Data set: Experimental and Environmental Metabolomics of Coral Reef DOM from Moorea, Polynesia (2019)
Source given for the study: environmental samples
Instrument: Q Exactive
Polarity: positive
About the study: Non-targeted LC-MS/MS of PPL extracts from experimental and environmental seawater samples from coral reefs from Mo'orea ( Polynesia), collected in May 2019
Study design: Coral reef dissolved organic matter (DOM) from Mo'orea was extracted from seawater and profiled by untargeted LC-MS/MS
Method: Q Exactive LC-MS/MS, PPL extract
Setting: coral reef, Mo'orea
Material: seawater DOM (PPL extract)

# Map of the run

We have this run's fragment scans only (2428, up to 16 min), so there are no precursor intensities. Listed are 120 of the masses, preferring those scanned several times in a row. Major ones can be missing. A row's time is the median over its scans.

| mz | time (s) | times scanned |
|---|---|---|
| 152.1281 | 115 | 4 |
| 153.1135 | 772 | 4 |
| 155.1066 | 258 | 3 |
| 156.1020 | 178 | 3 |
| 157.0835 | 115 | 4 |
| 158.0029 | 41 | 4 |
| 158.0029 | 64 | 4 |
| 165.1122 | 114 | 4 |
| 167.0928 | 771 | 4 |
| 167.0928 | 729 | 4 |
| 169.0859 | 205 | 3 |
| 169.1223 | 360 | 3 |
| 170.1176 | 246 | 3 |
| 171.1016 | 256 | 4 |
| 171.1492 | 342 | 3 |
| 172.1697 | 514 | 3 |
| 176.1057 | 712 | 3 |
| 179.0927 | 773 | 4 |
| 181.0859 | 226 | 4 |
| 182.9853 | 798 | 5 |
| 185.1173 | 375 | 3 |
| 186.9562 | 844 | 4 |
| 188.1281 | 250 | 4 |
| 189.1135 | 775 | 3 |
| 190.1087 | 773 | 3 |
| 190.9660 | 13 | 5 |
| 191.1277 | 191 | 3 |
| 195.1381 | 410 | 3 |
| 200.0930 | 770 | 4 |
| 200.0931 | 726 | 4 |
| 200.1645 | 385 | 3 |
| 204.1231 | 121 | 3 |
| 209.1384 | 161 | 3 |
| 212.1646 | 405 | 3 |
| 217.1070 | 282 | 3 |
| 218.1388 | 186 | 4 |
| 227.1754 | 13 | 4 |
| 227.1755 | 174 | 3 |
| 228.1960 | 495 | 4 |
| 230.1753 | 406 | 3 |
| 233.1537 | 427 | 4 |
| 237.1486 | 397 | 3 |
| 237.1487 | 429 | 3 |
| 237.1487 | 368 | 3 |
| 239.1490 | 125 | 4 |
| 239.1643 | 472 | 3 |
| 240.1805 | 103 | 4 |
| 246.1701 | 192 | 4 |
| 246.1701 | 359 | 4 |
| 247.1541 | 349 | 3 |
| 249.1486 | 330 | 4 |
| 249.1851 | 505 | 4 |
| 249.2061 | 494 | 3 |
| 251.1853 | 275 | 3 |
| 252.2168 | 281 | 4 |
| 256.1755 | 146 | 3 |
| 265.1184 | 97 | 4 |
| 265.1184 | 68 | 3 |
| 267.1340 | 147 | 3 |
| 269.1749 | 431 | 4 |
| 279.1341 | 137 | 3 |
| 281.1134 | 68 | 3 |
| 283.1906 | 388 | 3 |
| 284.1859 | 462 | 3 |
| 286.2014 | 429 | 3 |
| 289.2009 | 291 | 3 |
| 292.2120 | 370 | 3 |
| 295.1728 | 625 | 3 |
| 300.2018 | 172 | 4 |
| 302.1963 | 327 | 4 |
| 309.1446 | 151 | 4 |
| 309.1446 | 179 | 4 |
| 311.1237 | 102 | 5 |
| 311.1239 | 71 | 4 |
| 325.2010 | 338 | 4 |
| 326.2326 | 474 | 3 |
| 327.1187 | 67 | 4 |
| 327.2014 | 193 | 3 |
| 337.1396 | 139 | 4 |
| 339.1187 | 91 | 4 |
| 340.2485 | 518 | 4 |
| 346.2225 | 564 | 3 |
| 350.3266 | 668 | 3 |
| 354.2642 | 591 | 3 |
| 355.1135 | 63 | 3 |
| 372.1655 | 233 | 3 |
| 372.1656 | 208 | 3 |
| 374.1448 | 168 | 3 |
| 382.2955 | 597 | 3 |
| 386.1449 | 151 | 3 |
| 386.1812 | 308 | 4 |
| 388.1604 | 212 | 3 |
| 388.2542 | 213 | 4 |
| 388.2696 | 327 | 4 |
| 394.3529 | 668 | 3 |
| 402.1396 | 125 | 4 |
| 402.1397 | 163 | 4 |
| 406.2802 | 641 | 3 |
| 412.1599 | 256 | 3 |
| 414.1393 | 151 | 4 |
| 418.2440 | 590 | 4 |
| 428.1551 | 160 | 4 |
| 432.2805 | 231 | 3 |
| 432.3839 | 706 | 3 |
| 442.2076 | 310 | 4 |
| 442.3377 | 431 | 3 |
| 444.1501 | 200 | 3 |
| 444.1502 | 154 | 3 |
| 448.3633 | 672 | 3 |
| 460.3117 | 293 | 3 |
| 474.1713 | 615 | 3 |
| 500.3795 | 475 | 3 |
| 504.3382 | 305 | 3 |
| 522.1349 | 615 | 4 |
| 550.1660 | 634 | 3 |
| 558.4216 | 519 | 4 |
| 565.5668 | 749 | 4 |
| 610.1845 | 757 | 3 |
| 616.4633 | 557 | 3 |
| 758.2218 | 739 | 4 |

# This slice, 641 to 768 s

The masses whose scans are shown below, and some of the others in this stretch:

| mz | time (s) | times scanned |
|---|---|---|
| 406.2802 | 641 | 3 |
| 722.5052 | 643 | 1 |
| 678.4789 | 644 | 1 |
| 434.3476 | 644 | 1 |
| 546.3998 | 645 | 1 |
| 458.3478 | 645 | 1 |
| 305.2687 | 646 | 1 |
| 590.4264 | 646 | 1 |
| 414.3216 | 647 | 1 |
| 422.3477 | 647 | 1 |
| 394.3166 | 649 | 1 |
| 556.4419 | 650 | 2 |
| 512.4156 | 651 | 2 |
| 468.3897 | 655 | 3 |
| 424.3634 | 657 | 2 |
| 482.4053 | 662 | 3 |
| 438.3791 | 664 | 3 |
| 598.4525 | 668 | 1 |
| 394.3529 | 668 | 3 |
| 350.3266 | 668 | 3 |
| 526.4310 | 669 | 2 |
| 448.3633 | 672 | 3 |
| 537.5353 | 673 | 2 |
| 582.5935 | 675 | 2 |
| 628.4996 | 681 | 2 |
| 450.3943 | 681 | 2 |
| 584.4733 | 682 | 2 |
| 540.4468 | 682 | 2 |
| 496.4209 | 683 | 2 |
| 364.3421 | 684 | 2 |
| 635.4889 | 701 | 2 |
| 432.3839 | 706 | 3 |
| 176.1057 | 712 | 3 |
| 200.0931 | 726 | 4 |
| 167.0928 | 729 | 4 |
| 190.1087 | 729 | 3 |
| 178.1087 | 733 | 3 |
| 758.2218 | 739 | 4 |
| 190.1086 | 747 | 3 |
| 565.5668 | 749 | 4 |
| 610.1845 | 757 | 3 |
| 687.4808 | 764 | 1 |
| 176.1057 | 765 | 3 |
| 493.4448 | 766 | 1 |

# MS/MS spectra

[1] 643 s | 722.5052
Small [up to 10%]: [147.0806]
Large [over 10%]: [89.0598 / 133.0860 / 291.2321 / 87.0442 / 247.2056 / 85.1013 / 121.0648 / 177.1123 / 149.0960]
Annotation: Tentatively CCCCCCCCCc1ccc(OCCOCCOCCOCCOCCOCCOCCOCCOCCOCCOCCO)cc1 or a related isomer (C37H68O12, [M+NH4]+). Confidence 0.52.
Peak assignments: 85.1013 C6H13+; 87.0442 C4H7O2+; 89.0598 C4H9O2+; 121.0648 C8H9O+; 133.0860 C6H13O3+; 147.0806 C10H11O+; 149.0960 C10H13O+; 177.1123 C8H17O4+; 247.2056 C17H27O+; 291.2321 C19H31O2+
Structure candidates for C37H68O12 [M+NH4]+, most likely first: CCCCCCCCCc1ccc(OCCOCCOCCOCCOCCOCCOCCOCCOCCOCCOCCO)cc1, p=37%; CCCCCCC(C)(C)c1ccc(OCCOCCOCCOCCOCCOCCOCCOCCOCCOCCOCCO)cc1, p=11%; CCC(C)CCC(CC)c1ccc(OCCOCCOCCOCCOCCOCCOCCOCCOCCOCCOCCO)cc1, p=6%; none of these, p=46%

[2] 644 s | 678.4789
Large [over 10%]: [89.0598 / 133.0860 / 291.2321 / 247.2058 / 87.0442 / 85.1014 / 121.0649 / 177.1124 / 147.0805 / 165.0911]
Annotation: Tentatively CCCCCCCCCc1ccc(OCCOCCOCCOCCOCCOCCOCCOCCOCCOCCO)cc1 or a related isomer (C35H64O11, [M+NH4]+). Confidence 0.52.
Peak assignments: 85.1014 C6H13+; 87.0442 C4H7O2+; 89.0598 C4H9O2+; 121.0649 C8H9O+; 133.0860 C6H13O3+; 147.0805 C10H11O+; 165.0911 C10H13O2+; 177.1124 C8H17O4+; 247.2058 C17H27O+; 291.2321 C19H31O2+
Structure candidates for C35H64O11 [M+NH4]+, most likely first: CCCCCCCCCc1ccc(OCCOCCOCCOCCOCCOCCOCCOCCOCCOCCO)cc1, p=18%; CCCCCCC(C)(C)c1ccc(OCCOCCOCCOCCOCCOCCOCCOCCOCCOCCO)cc1, p=14%; CC(C)CC(C)CC(C)c1ccc(OCCOCCOCCOCCOCCOCCOCCOCCOCCOCCO)cc1, p=6%; none of these, p=62%

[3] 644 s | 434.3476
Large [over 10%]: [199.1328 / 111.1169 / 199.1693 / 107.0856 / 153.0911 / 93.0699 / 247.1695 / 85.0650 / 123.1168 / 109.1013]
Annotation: Best ion formula, uncertain: C23H48NO6+. Another ion of the same compound would help confirm this. Confidence 0.89.
Peak assignments: 85.0650 C5H9O+; 93.0699 C7H9+; 107.0856 C8H11+; 109.1013 C8H13+; 111.1169 C8H15+; 123.1168 C9H15+; 153.0911 C9H13O2+; 199.1328 C11H19O3+; 199.1693 C12H23O2+

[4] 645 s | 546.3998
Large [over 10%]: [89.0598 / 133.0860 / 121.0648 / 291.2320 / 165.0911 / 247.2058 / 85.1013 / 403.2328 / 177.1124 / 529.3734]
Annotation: Tentatively CCCCCCCCCc1ccc(OCCOCCOCCOCCOCCOCCOCCO)cc1 or a related isomer (C29H52O8, [M+NH4]+). Confidence 0.52.
Peak assignments: 85.1013 C6H13+; 121.0648 C8H9O+; 165.0911 C10H13O2+; 247.2058 C17H27O+; 291.2320 C19H31O2+; 403.2328 C20H35O8+ (loss of C9H21N); 529.3734 C29H53O8+ (loss of NH3)
Structure candidates for C29H52O8 [M+NH4]+, most likely first: CCCCCCCCCc1ccc(OCCOCCOCCOCCOCCOCCOCCO)cc1, p=22%; CCCCCCC(C)(C)c1ccc(OCCOCCOCCOCCOCCOCCOCCO)cc1, p=18%; none of these, p=60%

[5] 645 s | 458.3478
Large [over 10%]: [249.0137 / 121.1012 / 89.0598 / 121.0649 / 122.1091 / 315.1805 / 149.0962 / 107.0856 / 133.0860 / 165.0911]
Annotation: Ion formula C25H48NO6+; adduct and structure open. This scan alone may not settle the call. Confidence 0.98.
Peak assignments: 107.0856 C8H11+; 121.0649 C8H9O+; 121.1012 C9H13+; 149.0962 C10H13O+; 165.0911 C10H13O2+; 315.1805 C16H27O6+ (loss of C9H21N)

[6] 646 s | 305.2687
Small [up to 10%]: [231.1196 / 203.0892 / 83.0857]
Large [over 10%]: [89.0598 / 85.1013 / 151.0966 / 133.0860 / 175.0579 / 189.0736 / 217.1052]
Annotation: Tentatively 2-[2-(2-undecoxyethoxy)ethoxy]ethanol, CCCCCCCCCCCOCCOCCOCCO or a related isomer (C17H36O4, [M+H]+). Confidence 0.65.
Peak assignments: 83.0857 C6H11+; 85.1013 C6H13+; 151.0966 C6H15O4+ (loss of C11H22)

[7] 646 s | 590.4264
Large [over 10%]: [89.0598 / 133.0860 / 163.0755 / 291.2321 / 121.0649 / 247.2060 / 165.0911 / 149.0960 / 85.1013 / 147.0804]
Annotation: Tentatively CCCCCCCCCc1ccc(OCCOCCOCCOCCOCCOCCOCCOCCO)cc1 or a related isomer (C31H56O9, [M+NH4]+). Confidence 0.52.
Peak assignments: 85.1013 C6H13+; 121.0649 C8H9O+; 147.0804 C10H11O+; 149.0960 C10H13O+; 163.0755 C10H11O2+; 165.0911 C10H13O2+; 247.2060 C17H27O+; 291.2321 C19H31O2+
Structure candidates for C31H56O9 [M+NH4]+, most likely first: CCCCCCCCCc1ccc(OCCOCCOCCOCCOCCOCCOCCOCCO)cc1, p=30%; CCCCCCC(C)(C)c1ccc(OCCOCCOCCOCCOCCOCCOCCOCCO)cc1, p=20%; none of these, p=50%

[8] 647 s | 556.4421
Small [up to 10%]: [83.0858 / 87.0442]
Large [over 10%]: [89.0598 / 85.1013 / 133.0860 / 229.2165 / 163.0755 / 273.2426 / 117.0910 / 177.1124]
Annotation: Tentatively Octaethylene glycol monododecyl ether, CCCCCCCCCCCCOCCOCCOCCOCCOCCOCCOCCOCCO or a related isomer (C28H58O9, [M+NH4]+). Confidence 0.51. Class: Organooxygen compounds.
Peak assignments: 83.0858 C6H11+; 85.1013 C6H13+; 87.0442 C4H7O2+; 89.0598 C4H9O2+; 117.0910 C6H13O2+; 133.0860 C6H13O3+; 163.0755 C10H11O2+; 177.1124 C8H17O4+; 229.2165 C14H29O2+; 273.2426 C16H33O3+

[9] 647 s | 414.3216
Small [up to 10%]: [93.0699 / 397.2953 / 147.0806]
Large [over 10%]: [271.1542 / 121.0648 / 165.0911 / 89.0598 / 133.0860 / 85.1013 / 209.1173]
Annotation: C23H44NO5+; most likely C23H40O5 as [M+NH4]+. No structure assigned. Confidence 1.00.
Peak assignments: 85.1013 C6H13+; 93.0699 C7H9+; 121.0648 C8H9O+; 147.0806 C10H11O+; 165.0911 C10H13O2+; 209.1173 C12H17O3+; 271.1542 C14H23O5+ (loss of C9H21N); 397.2953 C23H41O5+ (loss of NH3)

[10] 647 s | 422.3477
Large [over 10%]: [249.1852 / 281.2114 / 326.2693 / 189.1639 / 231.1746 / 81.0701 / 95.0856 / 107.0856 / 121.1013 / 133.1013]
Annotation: Best ion formula, uncertain: C22H48NO6+. This scan alone may not settle the call. Much of the strong signal is not assigned to this ion.

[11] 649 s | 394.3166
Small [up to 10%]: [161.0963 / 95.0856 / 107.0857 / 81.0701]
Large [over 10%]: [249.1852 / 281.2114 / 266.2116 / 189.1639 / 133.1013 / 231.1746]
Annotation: Ion formula C20H44NO6+; adduct and structure open. This scan alone may not settle the call. Much of the strong signal is not assigned to this ion.

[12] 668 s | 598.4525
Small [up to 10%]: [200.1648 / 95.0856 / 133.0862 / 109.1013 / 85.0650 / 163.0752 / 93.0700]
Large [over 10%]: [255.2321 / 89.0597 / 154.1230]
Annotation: Tentatively CCCCCCCCCCCCCC(=O)OCCOCCOCCOCCOCCOCCOCCOCCO or a related isomer (C30H60O10, [M+NH4]+). Confidence 0.51.
Peak assignments: 85.0650 C5H9O+; 89.0597 C4H9O2+; 93.0700 C7H9+; 95.0856 C7H11+; 109.1013 C8H13+; 133.0862 C6H13O3+; 154.1230 C9H16NO+; 163.0752 C10H11O2+; 200.1648 C11H22NO2+; 255.2321 C16H31O2+
Structure candidates for C30H60O10 [M+NH4]+, most likely first: CCCCCCCCCCCCCC(=O)OCCOCCOCCOCCOCCOCCOCCOCCO, p=41%; none of these, p=59%

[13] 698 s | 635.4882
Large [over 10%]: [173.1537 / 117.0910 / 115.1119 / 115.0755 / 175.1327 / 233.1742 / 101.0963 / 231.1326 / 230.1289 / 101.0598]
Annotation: By mass alone: 173.1537 C10H21O2+, 117.0910 C6H13O2+, 115.1119 C7H15O+, 115.0755 C6H11O2+, 101.0963 C6H13O+, 101.0598 C5H9O2+.

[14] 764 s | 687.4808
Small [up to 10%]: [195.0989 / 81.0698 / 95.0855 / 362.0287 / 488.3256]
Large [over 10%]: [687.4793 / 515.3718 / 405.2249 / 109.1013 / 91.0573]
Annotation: Best ion formula, uncertain: C39H68NaO8+. Confidence 0.69.
Peak assignments: 81.0698 C6H9+; 95.0855 C7H11+; 109.1013 C8H13+; 195.0989 C9H16NaO3+; 405.2249 C21H34NaO6+; 515.3718 C30H52NaO5+ (loss of C9H16O3); 687.4793 precursor

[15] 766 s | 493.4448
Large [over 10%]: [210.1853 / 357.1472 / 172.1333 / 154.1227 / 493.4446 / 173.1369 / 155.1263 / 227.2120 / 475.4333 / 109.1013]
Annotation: Best ion formula, uncertain: C31H58NO3+. What was isolated is the M+1 isotope of that ion. Confidence 0.85.

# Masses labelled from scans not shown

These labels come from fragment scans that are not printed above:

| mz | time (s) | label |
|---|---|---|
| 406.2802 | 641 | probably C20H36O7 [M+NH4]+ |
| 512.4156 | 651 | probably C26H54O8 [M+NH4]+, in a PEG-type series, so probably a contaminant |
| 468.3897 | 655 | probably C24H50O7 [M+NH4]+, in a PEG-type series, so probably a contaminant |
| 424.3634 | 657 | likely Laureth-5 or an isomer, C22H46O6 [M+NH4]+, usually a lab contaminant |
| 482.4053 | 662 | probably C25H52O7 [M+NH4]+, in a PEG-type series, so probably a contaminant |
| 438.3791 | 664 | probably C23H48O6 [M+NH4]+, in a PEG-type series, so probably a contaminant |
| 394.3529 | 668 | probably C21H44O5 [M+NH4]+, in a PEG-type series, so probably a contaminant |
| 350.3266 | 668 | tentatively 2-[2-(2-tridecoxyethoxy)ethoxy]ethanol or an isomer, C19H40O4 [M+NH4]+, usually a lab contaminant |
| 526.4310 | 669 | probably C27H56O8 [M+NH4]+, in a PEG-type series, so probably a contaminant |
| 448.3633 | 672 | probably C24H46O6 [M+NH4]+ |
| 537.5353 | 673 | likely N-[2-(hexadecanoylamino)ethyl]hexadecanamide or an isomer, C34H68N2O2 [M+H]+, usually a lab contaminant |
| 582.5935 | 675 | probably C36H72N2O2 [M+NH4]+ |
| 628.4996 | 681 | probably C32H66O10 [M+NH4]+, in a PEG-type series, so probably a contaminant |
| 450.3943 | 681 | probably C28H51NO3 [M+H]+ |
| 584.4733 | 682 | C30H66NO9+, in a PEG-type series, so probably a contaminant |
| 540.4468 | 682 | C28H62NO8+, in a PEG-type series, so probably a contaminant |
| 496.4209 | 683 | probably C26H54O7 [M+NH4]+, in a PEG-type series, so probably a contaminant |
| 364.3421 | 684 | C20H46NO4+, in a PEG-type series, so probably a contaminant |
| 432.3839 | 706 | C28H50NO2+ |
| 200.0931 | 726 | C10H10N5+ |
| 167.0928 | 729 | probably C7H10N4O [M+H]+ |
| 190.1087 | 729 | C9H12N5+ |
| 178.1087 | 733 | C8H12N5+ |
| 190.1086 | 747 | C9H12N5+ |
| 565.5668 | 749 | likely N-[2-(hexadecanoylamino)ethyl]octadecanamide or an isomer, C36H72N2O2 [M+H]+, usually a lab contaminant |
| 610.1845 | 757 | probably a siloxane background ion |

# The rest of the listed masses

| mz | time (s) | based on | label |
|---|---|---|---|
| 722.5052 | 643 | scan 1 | tentatively CCCCCCCCCc1ccc(OCCOCCOCCOCCOCCOCCOCCOCCOCCOCCOCCO)cc1 or an isomer, C37H68O12 [M+NH4]+, usually a lab contaminant |
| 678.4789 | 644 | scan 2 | tentatively CCCCCCCCCc1ccc(OCCOCCOCCOCCOCCOCCOCCOCCOCCOCCO)cc1 or an isomer, C35H64O11 [M+NH4]+, usually a lab contaminant |
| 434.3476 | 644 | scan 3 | tentatively C23H48NO6+ |
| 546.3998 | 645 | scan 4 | tentatively CCCCCCCCCc1ccc(OCCOCCOCCOCCOCCOCCOCCO)cc1 or an isomer, C29H52O8 [M+NH4]+, usually a lab contaminant |
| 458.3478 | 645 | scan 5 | probably C25H48NO6+, in a PEG-type series, so probably a contaminant |
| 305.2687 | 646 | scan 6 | tentatively 2-[2-(2-undecoxyethoxy)ethoxy]ethanol or an isomer, C17H36O4 [M+H]+, usually a lab contaminant |
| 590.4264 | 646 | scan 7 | tentatively CCCCCCCCCc1ccc(OCCOCCOCCOCCOCCOCCOCCOCCO)cc1 or an isomer, C31H56O9 [M+NH4]+, usually a lab contaminant |
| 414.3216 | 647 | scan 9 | probably C23H40O5 [M+NH4]+, in a PEG-type series, so probably a contaminant |
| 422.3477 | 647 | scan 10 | tentatively C22H48NO6+ (the spectrum may be mixed) |
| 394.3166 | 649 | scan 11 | probably C20H44NO6+ (the spectrum may be mixed) |
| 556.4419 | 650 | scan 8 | tentatively Octaethylene glycol monododecyl ether or an isomer, C28H58O9 [M+NH4]+, usually a lab contaminant |
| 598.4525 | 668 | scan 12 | tentatively CCCCCCCCCCCCCC(=O)OCCOCCOCCOCCOCCOCCOCCOCCO or an isomer, C30H60O10 [M+NH4]+, usually a lab contaminant |
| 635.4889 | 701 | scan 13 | unknown |
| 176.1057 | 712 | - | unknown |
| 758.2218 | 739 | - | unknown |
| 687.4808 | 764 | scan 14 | tentatively C39H68NaO8+ |
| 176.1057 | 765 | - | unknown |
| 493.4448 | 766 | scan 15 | perhaps an isotope peak of C31H58NO3+ |